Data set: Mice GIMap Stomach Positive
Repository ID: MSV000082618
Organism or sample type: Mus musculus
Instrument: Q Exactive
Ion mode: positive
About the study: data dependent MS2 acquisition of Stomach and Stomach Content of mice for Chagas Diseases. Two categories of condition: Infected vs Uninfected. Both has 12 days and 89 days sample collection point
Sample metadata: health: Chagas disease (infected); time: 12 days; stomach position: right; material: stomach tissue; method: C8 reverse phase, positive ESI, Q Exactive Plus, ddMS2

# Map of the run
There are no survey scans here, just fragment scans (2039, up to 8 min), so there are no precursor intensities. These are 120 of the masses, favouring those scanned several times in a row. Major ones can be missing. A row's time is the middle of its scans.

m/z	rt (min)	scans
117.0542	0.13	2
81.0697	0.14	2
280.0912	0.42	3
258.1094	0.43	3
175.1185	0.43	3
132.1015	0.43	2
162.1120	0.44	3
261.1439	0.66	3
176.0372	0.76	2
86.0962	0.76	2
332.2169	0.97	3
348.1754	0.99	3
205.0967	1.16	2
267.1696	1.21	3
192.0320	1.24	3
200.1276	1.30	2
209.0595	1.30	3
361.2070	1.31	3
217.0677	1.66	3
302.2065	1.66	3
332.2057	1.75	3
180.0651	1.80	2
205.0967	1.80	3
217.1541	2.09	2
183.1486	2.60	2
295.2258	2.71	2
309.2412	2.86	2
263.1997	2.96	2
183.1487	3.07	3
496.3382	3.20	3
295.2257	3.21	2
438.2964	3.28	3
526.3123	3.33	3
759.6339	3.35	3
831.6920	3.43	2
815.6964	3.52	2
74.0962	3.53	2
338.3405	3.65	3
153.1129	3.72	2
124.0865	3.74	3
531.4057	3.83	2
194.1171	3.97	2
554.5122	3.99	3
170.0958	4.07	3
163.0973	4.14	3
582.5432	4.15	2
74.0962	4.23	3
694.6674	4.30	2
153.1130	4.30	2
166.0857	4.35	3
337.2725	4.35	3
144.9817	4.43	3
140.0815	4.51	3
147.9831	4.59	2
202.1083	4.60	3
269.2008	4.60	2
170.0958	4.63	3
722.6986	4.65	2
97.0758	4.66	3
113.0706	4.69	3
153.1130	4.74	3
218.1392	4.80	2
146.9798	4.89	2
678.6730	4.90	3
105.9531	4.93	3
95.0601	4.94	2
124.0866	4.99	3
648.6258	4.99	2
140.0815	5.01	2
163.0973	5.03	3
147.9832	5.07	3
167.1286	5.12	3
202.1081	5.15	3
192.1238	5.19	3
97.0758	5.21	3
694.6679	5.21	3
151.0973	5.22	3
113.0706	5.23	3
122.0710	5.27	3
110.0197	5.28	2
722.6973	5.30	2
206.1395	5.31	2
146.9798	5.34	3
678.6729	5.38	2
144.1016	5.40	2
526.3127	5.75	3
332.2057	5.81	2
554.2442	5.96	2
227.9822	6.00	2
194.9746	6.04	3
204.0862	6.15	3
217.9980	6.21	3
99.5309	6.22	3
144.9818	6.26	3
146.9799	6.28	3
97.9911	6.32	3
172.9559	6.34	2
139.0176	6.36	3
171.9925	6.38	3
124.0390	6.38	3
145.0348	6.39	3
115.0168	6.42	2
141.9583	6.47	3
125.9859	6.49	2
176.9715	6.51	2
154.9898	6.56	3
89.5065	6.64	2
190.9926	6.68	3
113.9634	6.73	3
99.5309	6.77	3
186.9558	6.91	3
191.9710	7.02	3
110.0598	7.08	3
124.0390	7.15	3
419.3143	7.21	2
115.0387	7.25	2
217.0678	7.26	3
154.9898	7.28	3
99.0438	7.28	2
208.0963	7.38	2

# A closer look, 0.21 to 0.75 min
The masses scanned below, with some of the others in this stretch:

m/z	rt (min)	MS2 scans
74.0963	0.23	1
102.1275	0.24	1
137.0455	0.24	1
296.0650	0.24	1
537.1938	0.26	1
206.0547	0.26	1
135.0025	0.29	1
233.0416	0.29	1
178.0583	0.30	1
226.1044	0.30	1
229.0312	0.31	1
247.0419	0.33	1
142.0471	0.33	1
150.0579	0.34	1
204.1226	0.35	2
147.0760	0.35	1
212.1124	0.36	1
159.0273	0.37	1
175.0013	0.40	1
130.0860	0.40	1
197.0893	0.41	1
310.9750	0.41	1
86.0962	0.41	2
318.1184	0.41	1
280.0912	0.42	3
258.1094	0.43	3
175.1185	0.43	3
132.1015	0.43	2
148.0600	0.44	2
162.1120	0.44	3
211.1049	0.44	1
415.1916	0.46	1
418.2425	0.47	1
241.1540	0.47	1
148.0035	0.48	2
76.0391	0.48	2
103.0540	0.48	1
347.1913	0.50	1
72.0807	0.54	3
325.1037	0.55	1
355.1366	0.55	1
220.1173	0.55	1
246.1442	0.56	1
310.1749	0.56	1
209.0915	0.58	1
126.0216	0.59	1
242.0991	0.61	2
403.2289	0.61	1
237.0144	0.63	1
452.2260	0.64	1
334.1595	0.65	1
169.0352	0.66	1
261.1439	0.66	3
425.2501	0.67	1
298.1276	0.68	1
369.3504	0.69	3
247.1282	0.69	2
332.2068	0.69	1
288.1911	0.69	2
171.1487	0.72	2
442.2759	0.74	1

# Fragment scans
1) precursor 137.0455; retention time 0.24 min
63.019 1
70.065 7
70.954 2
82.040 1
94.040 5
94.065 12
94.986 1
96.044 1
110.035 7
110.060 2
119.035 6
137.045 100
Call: C5H5N4O+; most likely C5H4N4O as [M+H]+. No structure assigned.

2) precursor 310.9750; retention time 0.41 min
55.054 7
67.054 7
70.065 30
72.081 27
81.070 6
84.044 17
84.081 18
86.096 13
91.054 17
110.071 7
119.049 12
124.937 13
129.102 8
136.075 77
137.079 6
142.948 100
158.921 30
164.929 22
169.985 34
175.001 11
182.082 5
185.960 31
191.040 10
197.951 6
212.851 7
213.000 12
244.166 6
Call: Low-mass fragments fit 110.071 C5H8N3+, 91.054 C7H7+, 86.096 C5H12N+, 84.081 C5H10N+, 84.044 C4H6NO+, 81.070 C6H9+, 72.081 C4H10N+, 70.065 C4H8N+, 67.054 C5H7+, 55.054 C4H7+. Possible markers: 91.054 (benzyl or tropylium), 84.081 (lysine or pipecolate immonium), 84.044 (glutamate or glutamine fragment). No confident formula. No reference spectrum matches.

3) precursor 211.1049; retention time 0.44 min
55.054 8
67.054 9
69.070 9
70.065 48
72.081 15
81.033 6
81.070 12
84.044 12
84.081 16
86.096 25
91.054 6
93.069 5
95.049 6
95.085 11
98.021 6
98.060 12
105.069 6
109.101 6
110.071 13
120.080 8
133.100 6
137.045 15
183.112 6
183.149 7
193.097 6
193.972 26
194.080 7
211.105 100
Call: Ion formula probably C8H16N2NaO3+.
Peak assignments: 55.054 C4H7+; 67.054 C5H7+; 69.070 C5H9+; 70.065 C4H8N+; 72.081 C4H10N+; 81.033 C5H5O+; 81.070 C6H9+; 84.044 C4H6NO+; 84.081 C5H10N+; 86.096 C5H12N+; 91.054 C7H7+; 93.069 C7H9+; 95.049 C6H7O+; 95.085 C7H11+; 98.021 C2H5NNaO2+; 98.060 C5H8NO+; 105.069 C8H9+; 109.101 C8H13+; 120.080 C8H10N+; 211.105 C8H16N2NaO3+ (precursor)

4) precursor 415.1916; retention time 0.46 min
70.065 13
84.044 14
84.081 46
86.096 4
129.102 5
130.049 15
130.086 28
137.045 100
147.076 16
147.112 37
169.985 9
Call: Low-mass fragments fit 147.112 C6H15N2O2+, 147.076 C5H11N2O3+, 137.045 C5H5N4O+, 130.086 C6H12NO2+, 130.049 C5H8NO3+, 84.081 C5H10N+, 84.044 C4H6NO+, 70.065 C4H8N+. Possible markers: 84.081 (lysine or pipecolate immonium). Ranked ion formulas (unconfirmed): C16H35N2O6S2+, score 0.10. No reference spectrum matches.

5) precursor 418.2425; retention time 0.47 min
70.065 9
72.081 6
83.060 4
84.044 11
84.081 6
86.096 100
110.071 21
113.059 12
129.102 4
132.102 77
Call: Ion formula probably C20H36NO8+.
Peak assignments: 70.065 C4H8N+; 72.081 C4H10N+; 84.044 C4H6NO+; 84.081 C5H10N+; 86.096 C5H12N+; 113.059 C6H9O2+; 132.102 C6H14NO2+

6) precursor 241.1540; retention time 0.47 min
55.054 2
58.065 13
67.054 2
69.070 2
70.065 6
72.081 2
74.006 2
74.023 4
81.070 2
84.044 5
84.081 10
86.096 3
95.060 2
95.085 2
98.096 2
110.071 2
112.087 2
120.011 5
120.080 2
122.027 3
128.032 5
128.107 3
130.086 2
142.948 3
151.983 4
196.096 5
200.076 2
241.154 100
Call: Ion formula probably C12H21N2O3+.
Peak assignments: 55.054 C4H7+; 58.065 C3H8N+; 67.054 C5H7+; 69.070 C5H9+; 70.065 C4H8N+; 72.081 C4H10N+; 74.023 C2H4NO2+; 81.070 C6H9+; 84.044 C4H6NO+; 84.081 C5H10N+; 86.096 C5H12N+; 95.060 C5H7N2+; 95.085 C7H11+; 98.096 C6H12N+; 120.080 C8H10N+; 128.107 C7H14NO+; 130.086 C6H12NO2+; 196.096 C10H14NO3+ (loss of C2H7N); 241.154 C12H21N2O3+ (precursor)

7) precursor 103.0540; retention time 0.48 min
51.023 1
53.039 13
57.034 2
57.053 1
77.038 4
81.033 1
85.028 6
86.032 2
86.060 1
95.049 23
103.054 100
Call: The ion is C8H7+.

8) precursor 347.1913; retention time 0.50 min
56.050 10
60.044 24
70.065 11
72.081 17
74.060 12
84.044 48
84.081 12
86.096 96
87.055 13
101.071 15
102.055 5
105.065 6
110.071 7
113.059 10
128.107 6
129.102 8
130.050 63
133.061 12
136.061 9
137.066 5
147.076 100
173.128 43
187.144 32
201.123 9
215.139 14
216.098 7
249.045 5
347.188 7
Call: C14H27N4O6+; most likely C14H26N4O6 as [M+H]+. No structure assigned. Likely class: Polypeptides.
Peak assignments: 56.050 C3H6N+; 60.044 C2H6NO+; 70.065 C4H8N+; 72.081 C4H10N+; 74.060 C3H8NO+; 84.044 C4H6NO+; 84.081 C5H10N+; 86.096 C5H12N+; 87.055 C3H7N2O+; 101.071 C4H9N2O+; 102.055 C4H8NO2+; 105.065 C3H9N2O2+; 110.071 C5H8N3+; 113.059 C6H9O2+; 128.107 C7H14NO+; 129.102 C6H13N2O+; 130.050 C5H8NO3+; 133.061 C4H9N2O3+; 147.076 C5H11N2O3+; 173.128 C8H17N2O2+; 187.144 C9H19N2O2+; 201.123 C9H17N2O3+; 215.139 C10H19N2O3+; 216.098 C8H14N3O4+; 347.188 C14H27N4O6+ (precursor)
Possible structures for C14H26N4O6 [M+H]+ (probability): Leu-Ser-Gln, CC(C)CC(N)C(=O)NC(CO)C(=O)NC(CCC(N)=O)C(=O)O (8%); Ser-Leu-Gln, CC(C)CC(NC(=O)C(N)CO)C(=O)NC(CCC(N)=O)C(=O)O (6%); not listed (86%)

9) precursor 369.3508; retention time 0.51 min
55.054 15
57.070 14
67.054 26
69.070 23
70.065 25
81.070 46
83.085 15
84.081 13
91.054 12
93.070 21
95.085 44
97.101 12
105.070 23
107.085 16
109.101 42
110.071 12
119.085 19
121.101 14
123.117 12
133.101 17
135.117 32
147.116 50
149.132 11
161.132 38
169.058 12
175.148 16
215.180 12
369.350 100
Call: Low-mass fragments fit 161.132 C12H17+, 149.132 C11H17+, 147.116 C11H15+, 135.117 C10H15+, 133.101 C10H13+, 123.117 C9H15+, 121.101 C9H13+, 119.085 C9H11+, 110.071 C5H8N3+, 109.101 C8H13+, 107.085 C8H11+, 105.070 C8H9+, 97.101 C7H13+, 95.085 C7H11+, 93.070 C7H9+, 91.054 C7H7+, 84.081 C5H10N+, 83.085 C6H11+, 81.070 C6H9+, 70.065 C4H8N+, 69.070 C5H9+, 67.054 C5H7+, 57.070 C4H9+, 55.054 C4H7+. Possible markers: 110.071 (histidine immonium), 91.054 (benzyl or tropylium), 84.081 (lysine or pipecolate immonium). No confident formula. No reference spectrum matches.

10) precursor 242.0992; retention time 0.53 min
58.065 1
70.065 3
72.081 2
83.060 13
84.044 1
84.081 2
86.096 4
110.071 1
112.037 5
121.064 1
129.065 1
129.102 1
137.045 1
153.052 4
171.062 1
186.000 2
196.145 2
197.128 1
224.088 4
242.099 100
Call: Likely pantothenic acid, CC(C)(CO)C(O)C(=O)NCCC(=O)O (C9H17NO5, [M+Na]+). Likely class: Organooxygen compounds.
Peak assignments: 58.065 C3H8N+; 70.065 C4H8N+; 72.081 C4H10N+; 84.044 C4H6NO+; 84.081 C5H10N+; 86.096 C5H12N+; 112.037 C3H7NNaO2+; 121.064 C8H9O+; 153.052 C6H10NaO3+ (loss of C3H7NO2); 171.062 C6H12NaO4+ (loss of C3H5NO); 224.088 C9H15NNaO4+ (loss of H2O); 242.099 C9H17NNaO5+ (precursor)
Possible structures for C9H17NO5 [M+Na]+ (probability): pantothenic acid, CC(C)(CO)C(O)C(=O)NCCC(=O)O (86%); not listed (14%)

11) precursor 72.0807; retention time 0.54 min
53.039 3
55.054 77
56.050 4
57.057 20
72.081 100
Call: The ion is C4H10N+. May be an in-source fragment.
Peak assignments: 55.054 C4H7+ (loss of NH3); 56.050 C3H6N+ (loss of CH4); 72.081 C4H10N+ (precursor)

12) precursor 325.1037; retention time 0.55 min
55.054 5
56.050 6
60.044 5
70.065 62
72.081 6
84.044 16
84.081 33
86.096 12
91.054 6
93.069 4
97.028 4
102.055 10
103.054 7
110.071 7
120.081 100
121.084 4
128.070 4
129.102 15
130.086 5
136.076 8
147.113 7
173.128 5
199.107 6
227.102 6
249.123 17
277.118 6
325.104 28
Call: Low-mass fragments fit 136.076 C8H10NO+, 130.086 C6H12NO2+, 129.102 C6H13N2O+, 120.081 C8H10N+, 110.071 C5H8N3+, 103.054 C8H7+, 102.055 C4H8NO2+, 91.054 C7H7+, 86.096 C5H12N+, 84.081 C5H10N+, 84.044 C4H6NO+, 72.081 C4H10N+, 70.065 C4H8N+, 56.050 C3H6N+. Possible markers: 120.081 (phenylalanine immonium), 84.081 (lysine or pipecolate immonium), 84.044 (glutamate or glutamine fragment). No confident formula. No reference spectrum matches.

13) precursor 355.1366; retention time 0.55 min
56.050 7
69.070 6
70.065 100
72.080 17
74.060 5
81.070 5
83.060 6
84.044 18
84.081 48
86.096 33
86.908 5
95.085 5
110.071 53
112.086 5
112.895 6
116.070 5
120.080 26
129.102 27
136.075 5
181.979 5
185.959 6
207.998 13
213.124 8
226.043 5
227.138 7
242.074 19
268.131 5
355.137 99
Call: C13H24KN4O5+; most likely C13H24N4O5 as [M+K]+. No structure assigned. This ion alone may not settle the call.
Peak assignments: 56.050 C3H6N+; 69.070 C5H9+; 70.065 C4H8N+; 72.080 C4H10N+; 74.060 C3H8NO+; 81.070 C6H9+; 83.060 C4H7N2+; 84.044 C4H6NO+; 84.081 C5H10N+; 86.096 C5H12N+; 95.085 C7H11+; 110.071 C5H8N3+; 112.086 C5H10N3+; 116.070 C5H10NO2+; 120.080 C8H10N+; 129.102 C6H13N2O+; 136.075 C8H10NO+; 213.124 C10H17N2O3+; 227.138 C11H19N2O3+; 268.131 C12H23KNO3+ (loss of CHN3O2); 355.137 C13H24KN4O5+ (precursor)

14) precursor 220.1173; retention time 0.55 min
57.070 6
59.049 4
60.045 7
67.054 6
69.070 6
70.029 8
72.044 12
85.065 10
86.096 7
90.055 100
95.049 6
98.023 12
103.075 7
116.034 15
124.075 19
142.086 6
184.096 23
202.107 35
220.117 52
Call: Elutes with scan 10, and together they fit one molecule, C9H17NO5, as [M+Na]+ there and [M+H]+ here. [M+H]+ of pantothenic acid (C9H17NO5); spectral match. CC(C)(CO)C(O)C(=O)NCCC(=O)O. Class: Organooxygen compounds.
Peak assignments: 57.070 C4H9+; 59.049 C3H7O+; 67.054 C5H7+; 69.070 C5H9+; 70.029 C3H4NO+; 72.044 C3H6NO+; 85.065 C5H9O+; 86.096 C5H12N+; 90.055 C3H8NO2+; 95.049 C6H7O+; 98.023 C4H4NO2+; 103.075 C5H11O2+ (piece *C(O)C(C)(C)CO); 116.034 C4H6NO3+ (piece *C(=O)NCCC(=O)O); 124.075 C7H10NO+; 142.086 C7H12NO2+ (loss of C2H6O3); 184.096 C9H14NO3+ (loss of 2 H2O); 202.107 C9H16NO4+ (loss of H2O); 220.117 C9H18NO5+ (precursor)

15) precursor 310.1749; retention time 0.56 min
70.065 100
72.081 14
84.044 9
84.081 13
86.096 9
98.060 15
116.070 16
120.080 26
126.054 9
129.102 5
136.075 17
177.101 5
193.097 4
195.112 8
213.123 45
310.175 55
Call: [M+H]+ of C15H23N3O4; a weak lead is Pro-Pro-Pro, O=C(O)C1CCCN1C(=O)C1CCCN1C(=O)C1CCCN1 or something close to it. Likely class: Polypeptides.
Peak assignments: 70.065 C4H8N+; 72.081 C4H10N+; 84.044 C4H6NO+; 84.081 C5H10N+; 86.096 C5H12N+; 98.060 C5H8NO+; 116.070 C5H10NO2+; 120.080 C8H10N+; 126.054 C6H8NO2+; 129.102 C6H13N2O+; 136.075 C8H10NO+; 177.101 C10H13N2O+; 193.097 C10H13N2O2+; 195.112 C10H15N2O2+; 213.123 C10H17N2O3+ (loss of C5H7NO); 310.175 C15H24N3O4+ (precursor)

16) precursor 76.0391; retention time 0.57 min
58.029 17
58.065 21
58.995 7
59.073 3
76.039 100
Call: The ion is C2H6NO2+.

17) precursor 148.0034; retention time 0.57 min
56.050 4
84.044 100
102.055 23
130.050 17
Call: The ion is C2H7NNaO3S+. This ion alone may not settle the call. Much of the strong signal is not assigned to this ion.

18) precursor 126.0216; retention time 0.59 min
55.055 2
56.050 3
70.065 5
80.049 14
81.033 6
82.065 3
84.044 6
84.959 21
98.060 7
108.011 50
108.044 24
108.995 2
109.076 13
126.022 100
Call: Likely Taurine, NCCS(=O)(=O)O (C2H7NO3S, [M+H]+).

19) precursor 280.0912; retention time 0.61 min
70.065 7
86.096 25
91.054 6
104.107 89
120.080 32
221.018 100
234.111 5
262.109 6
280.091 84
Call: Likely Glycero-3-phosphocholine, C[N+](C)(C)CCOP(=O)([O-])OCC(O)CO (C8H20NO6P, [M+Na]+). Likely class: Glycerophospholipids.
Peak assignments: 70.065 C4H8N+; 86.096 C5H12N+; 91.054 C7H7+; 104.107 C5H14NO+ choline; 120.080 C8H10N+; 221.018 C5H11NaO6P+ (piece *CCOP(=O)([O-])OCC(O)CO); 280.091 C8H20NNaO6P+ (precursor)
Possible structures for C8H20NO6P [M+Na]+ (probability): Glycero-3-phosphocholine, C[N+](C)(C)CCOP(=O)([O-])OCC(O)CO (84%); beta-glycerylphosphocholine, C[N+](C)(C)CCOP(=O)([O-])OC(CO)CO (4%); not listed (12%)

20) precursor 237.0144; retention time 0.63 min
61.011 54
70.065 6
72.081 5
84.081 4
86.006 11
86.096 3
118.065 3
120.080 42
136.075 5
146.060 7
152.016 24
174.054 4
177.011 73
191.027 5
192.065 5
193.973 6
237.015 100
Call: [M+H]+ of C10H8N2OS2; best candidate, uncertain: 2-(4,5-dihydro-1,3-thiazol-2-yl)-1,3-benzothiazol-6-ol, Oc1ccc2nc(C3=NCCS3)sc2c1. Likely class: Benzothiazoles.
Peak assignments: 61.011 C2H5S+; 86.006 C3H4NS+; 118.065 C8H8N+; 146.060 C9H8NO+ (loss of CHNS2); 152.016 C7H6NOS+ (loss of C3H3NS); 177.011 C8H5N2OS+ (loss of C2H4S); 191.027 C9H7N2OS+ (loss of CH2S); 237.015 C10H9N2OS2+ (precursor)
Possible structures for C10H8N2OS2 [M+H]+ (probability): 2-(4,5-dihydro-1,3-thiazol-2-yl)-1,3-benzothiazol-6-ol, Oc1ccc2nc(C3=NCCS3)sc2c1 (54%); 2-(4,5-dihydro-1,3-thiazol-2-yl)-1,2-benzothiazol-3-one, O=c1c2ccccc2sn1C1=NCCS1 (7%); 2-(4,5-dihydro-1,3-thiazol-2-yl)-1,3-benzothiazol-4-ol, Oc1cccc2sc(C3=NCCS3)nc12 (3%); not listed (36%)

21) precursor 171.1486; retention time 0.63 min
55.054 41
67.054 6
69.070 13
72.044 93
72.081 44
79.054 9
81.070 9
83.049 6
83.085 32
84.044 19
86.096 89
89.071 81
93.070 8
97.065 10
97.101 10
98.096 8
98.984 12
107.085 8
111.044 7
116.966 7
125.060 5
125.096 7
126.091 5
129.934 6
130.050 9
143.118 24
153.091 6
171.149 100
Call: C9H19N2O+; most likely C9H18N2O as [M+H]+. No structure assigned.
Peak assignments: 55.054 C4H7+; 67.054 C5H7+; 69.070 C5H9+; 72.044 C3H6NO+ (loss of C6H13N); 72.081 C4H10N+ (loss of C5H9NO); 79.054 C6H7+; 81.070 C6H9+ (loss of C3H10N2O); 83.049 C5H7O+ (loss of C4H12N2); 83.085 C6H11+ (loss of C3H8N2O); 84.044 C4H6NO+ (loss of C5H13N); 86.096 C5H12N+ (loss of C4H7NO); 89.071 C3H9N2O+ (loss of C6H10); 93.070 C7H9+; 97.065 C6H9O+ (loss of C3H10N2); 97.101 C7H13+ (loss of C2H6N2O); 98.096 C6H12N+ (loss of C3H7NO); 107.085 C8H11+; 125.096 C8H13O+ (loss of CH6N2); 126.091 C7H12NO+ (loss of C2H7N); 143.118 C7H15N2O+ (loss of C2H4); 171.149 C9H19N2O+ (precursor)
Possible structures for C9H18N2O [M+H]+ (probability): 3-Cyclohexyl-1,1-dimethylurea, CN(C)C(=O)NC1CCCCC1 (15%); [(E)-hex-2-enyl] N,N-dimethylcarbamimidate, CCCC=CCOC(=N)N(C)C (4%); not listed (81%)

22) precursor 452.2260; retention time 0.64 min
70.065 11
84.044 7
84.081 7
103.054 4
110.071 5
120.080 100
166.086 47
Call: Low-mass fragments fit 120.080 C8H10N+, 84.081 C5H10N+, 84.044 C4H6NO+, 70.065 C4H8N+. Possible markers: 120.080 (phenylalanine immonium). No confident formula. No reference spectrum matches.

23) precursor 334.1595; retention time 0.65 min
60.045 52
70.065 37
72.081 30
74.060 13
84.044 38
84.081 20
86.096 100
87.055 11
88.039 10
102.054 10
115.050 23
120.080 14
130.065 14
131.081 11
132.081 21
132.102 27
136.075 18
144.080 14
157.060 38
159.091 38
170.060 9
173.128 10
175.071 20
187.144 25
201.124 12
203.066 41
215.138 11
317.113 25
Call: [M+H]+ of C13H23N3O7; a weak lead is Ser-Asp-Ile, CCC(C)C(NC(=O)C(CC(=O)O)NC(=O)C(N)CO)C(=O)O or something close to it. Likely class: Polypeptides.
Peak assignments: 60.045 C2H6NO+; 70.065 C4H8N+; 72.081 C4H10N+; 74.060 C3H8NO+; 84.044 C4H6NO+; 84.081 C5H10N+; 86.096 C5H12N+; 87.055 C3H7N2O+; 88.039 C3H6NO2+; 102.054 C4H8NO2+; 115.050 C4H7N2O2+; 120.080 C8H10N+; 130.065 C9H8N+; 131.081 C5H11N2O2+; 132.081 C9H10N+; 132.102 C6H14NO2+; 136.075 C8H10NO+; 144.080 C10H10N+; 157.060 C6H9N2O3+; 159.091 C10H11N2+; 170.060 C11H8NO+; 173.128 C8H17N2O2+; 175.071 C6H11N2O4+; 187.144 C9H19N2O2+; 201.124 C9H17N2O3+; 203.066 C7H11N2O5+; 215.138 C10H19N2O3+
Possible structures for C13H23N3O7 [M+H]+ (probability): Ser-Asp-Ile, CCC(C)C(NC(=O)C(CC(=O)O)NC(=O)C(N)CO)C(=O)O (28%); Ser-Asp-Leu, CC(C)CC(NC(=O)C(CC(=O)O)NC(=O)C(N)CO)C(=O)O (7%); not listed (65%)

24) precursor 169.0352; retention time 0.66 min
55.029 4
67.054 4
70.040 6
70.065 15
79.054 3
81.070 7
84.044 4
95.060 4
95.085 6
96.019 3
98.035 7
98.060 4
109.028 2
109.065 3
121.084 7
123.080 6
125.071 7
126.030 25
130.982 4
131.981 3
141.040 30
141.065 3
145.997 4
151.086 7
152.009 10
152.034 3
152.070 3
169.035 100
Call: [M+H]+ of C5H4N4O3; best candidate, uncertain: Uric acid, O=c1[nH]c(=O)c2[nH]c(O)nc2[nH]1.
Peak assignments: 55.029 C2H3N2+; 96.019 C3H2N3O+ (loss of C2H3NO2); 98.035 C3H4N3O+ (loss of C2HNO2); 126.030 C4H4N3O2+ (loss of HNCO); 141.040 C4H5N4O2+ (loss of CO); 169.035 C5H5N4O3+ (precursor)
Possible structures for C5H4N4O3 [M+H]+ (probability): Uric acid, O=c1[nH]c(=O)c2[nH]c(O)nc2[nH]1 (58%); 2,4-dihydro-1H-pyrazolo[4,3-d]pyrimidine-3,5,7-trione, O=c1[nH]c(=O)c2[nH][nH]c(=O)c2[nH]1 (4%); not listed (38%)

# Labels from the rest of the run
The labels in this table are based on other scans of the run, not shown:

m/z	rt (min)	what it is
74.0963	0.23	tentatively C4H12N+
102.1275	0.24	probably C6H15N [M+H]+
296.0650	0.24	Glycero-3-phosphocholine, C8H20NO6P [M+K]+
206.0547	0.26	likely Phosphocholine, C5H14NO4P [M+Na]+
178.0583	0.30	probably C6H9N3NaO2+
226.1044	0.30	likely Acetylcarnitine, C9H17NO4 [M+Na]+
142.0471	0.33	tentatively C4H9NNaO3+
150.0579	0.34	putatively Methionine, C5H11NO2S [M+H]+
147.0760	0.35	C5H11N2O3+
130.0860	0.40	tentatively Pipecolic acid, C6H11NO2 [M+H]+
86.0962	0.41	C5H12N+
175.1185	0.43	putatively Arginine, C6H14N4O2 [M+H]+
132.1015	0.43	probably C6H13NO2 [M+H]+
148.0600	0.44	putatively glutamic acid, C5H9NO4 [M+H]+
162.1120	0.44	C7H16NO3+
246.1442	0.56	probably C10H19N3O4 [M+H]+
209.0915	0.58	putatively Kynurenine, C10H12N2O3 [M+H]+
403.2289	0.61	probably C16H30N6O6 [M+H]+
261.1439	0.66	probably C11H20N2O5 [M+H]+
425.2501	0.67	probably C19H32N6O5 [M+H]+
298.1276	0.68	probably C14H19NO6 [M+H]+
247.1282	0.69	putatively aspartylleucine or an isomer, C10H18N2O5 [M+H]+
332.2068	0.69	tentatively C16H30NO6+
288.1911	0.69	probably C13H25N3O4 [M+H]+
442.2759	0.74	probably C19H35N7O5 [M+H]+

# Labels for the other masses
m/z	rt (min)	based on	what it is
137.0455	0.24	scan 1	probably C5H4N4O [M+H]+
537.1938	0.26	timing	probably [2M+Na]+ of the molecule that gives 296.0650 (Glycero-3-phosphocholine)
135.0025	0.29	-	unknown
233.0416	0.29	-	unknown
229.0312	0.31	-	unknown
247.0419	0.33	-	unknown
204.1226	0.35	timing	probably [M+H]+ of the molecule that gives 226.1044 (likely Acetylcarnitine)
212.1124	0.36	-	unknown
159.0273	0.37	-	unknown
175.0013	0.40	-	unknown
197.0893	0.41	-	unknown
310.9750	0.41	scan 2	unknown
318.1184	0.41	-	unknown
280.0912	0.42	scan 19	likely Glycero-3-phosphocholine, C8H20NO6P [M+Na]+
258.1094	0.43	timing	probably [M+H]+ of the molecule that gives 280.0912 (likely Glycero-3-phosphocholine)
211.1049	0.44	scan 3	tentatively C8H16N2NaO3+
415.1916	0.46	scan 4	unknown
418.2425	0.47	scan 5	tentatively C20H36NO8+
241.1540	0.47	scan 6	tentatively C12H21N2O3+
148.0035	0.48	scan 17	probably C2H7NNaO3S+ (the spectrum may be mixed)
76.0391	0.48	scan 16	probably C2H6NO2+
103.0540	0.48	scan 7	probably C8H7+
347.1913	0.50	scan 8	probably C14H26N4O6 [M+H]+
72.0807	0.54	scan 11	C4H10N+
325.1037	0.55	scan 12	unknown
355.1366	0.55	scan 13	probably C13H24N4O5 [M+K]+
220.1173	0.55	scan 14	putatively pantothenic acid, C9H17NO5 [M+H]+
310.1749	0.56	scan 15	tentatively Pro-Pro-Pro or an isomer, C15H23N3O4 [M+H]+
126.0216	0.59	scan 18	likely Taurine, C2H7NO3S [M+H]+
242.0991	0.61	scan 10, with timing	probably [M+Na]+ of the molecule that gives 220.1173 (putatively pantothenic acid)
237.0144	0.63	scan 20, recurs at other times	tentatively 2-(4,5-dihydro-1,3-thiazol-2-yl)-1,3-benzothiazol-6-ol, C10H8N2OS2 [M+H]+ (perhaps background, or a peak's tail)
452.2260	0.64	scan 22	unknown
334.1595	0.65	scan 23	tentatively Ser-Asp-Ile or an isomer, C13H23N3O7 [M+H]+
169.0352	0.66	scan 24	tentatively Uric acid, C5H4N4O3 [M+H]+
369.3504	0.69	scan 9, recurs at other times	unknown (perhaps background, or a peak's tail)
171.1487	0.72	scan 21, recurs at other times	probably C9H18N2O [M+H]+ (perhaps background, or a peak's tail)

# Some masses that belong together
- At 0.24 min, 2 masses probably come from one molecule, Glycero-3-phosphocholine (C8H20NO6P): 296.0650 [M+K]+ and 537.1938 [2M+Na]+.
- At 0.30 min, 2 masses probably come from one molecule, likely Acetylcarnitine (C9H17NO4): 226.1044 [M+Na]+ and 204.1226 [M+H]+.
- At 0.42 min, 2 masses probably come from one molecule, likely Glycero-3-phosphocholine (C8H20NO6P): 280.0912 [M+Na]+ and 258.1094 [M+H]+.
- At 0.55 min, 2 masses probably come from one molecule, putatively pantothenic acid (C9H17NO5): 220.1173 [M+H]+ and 242.0991 [M+Na]+.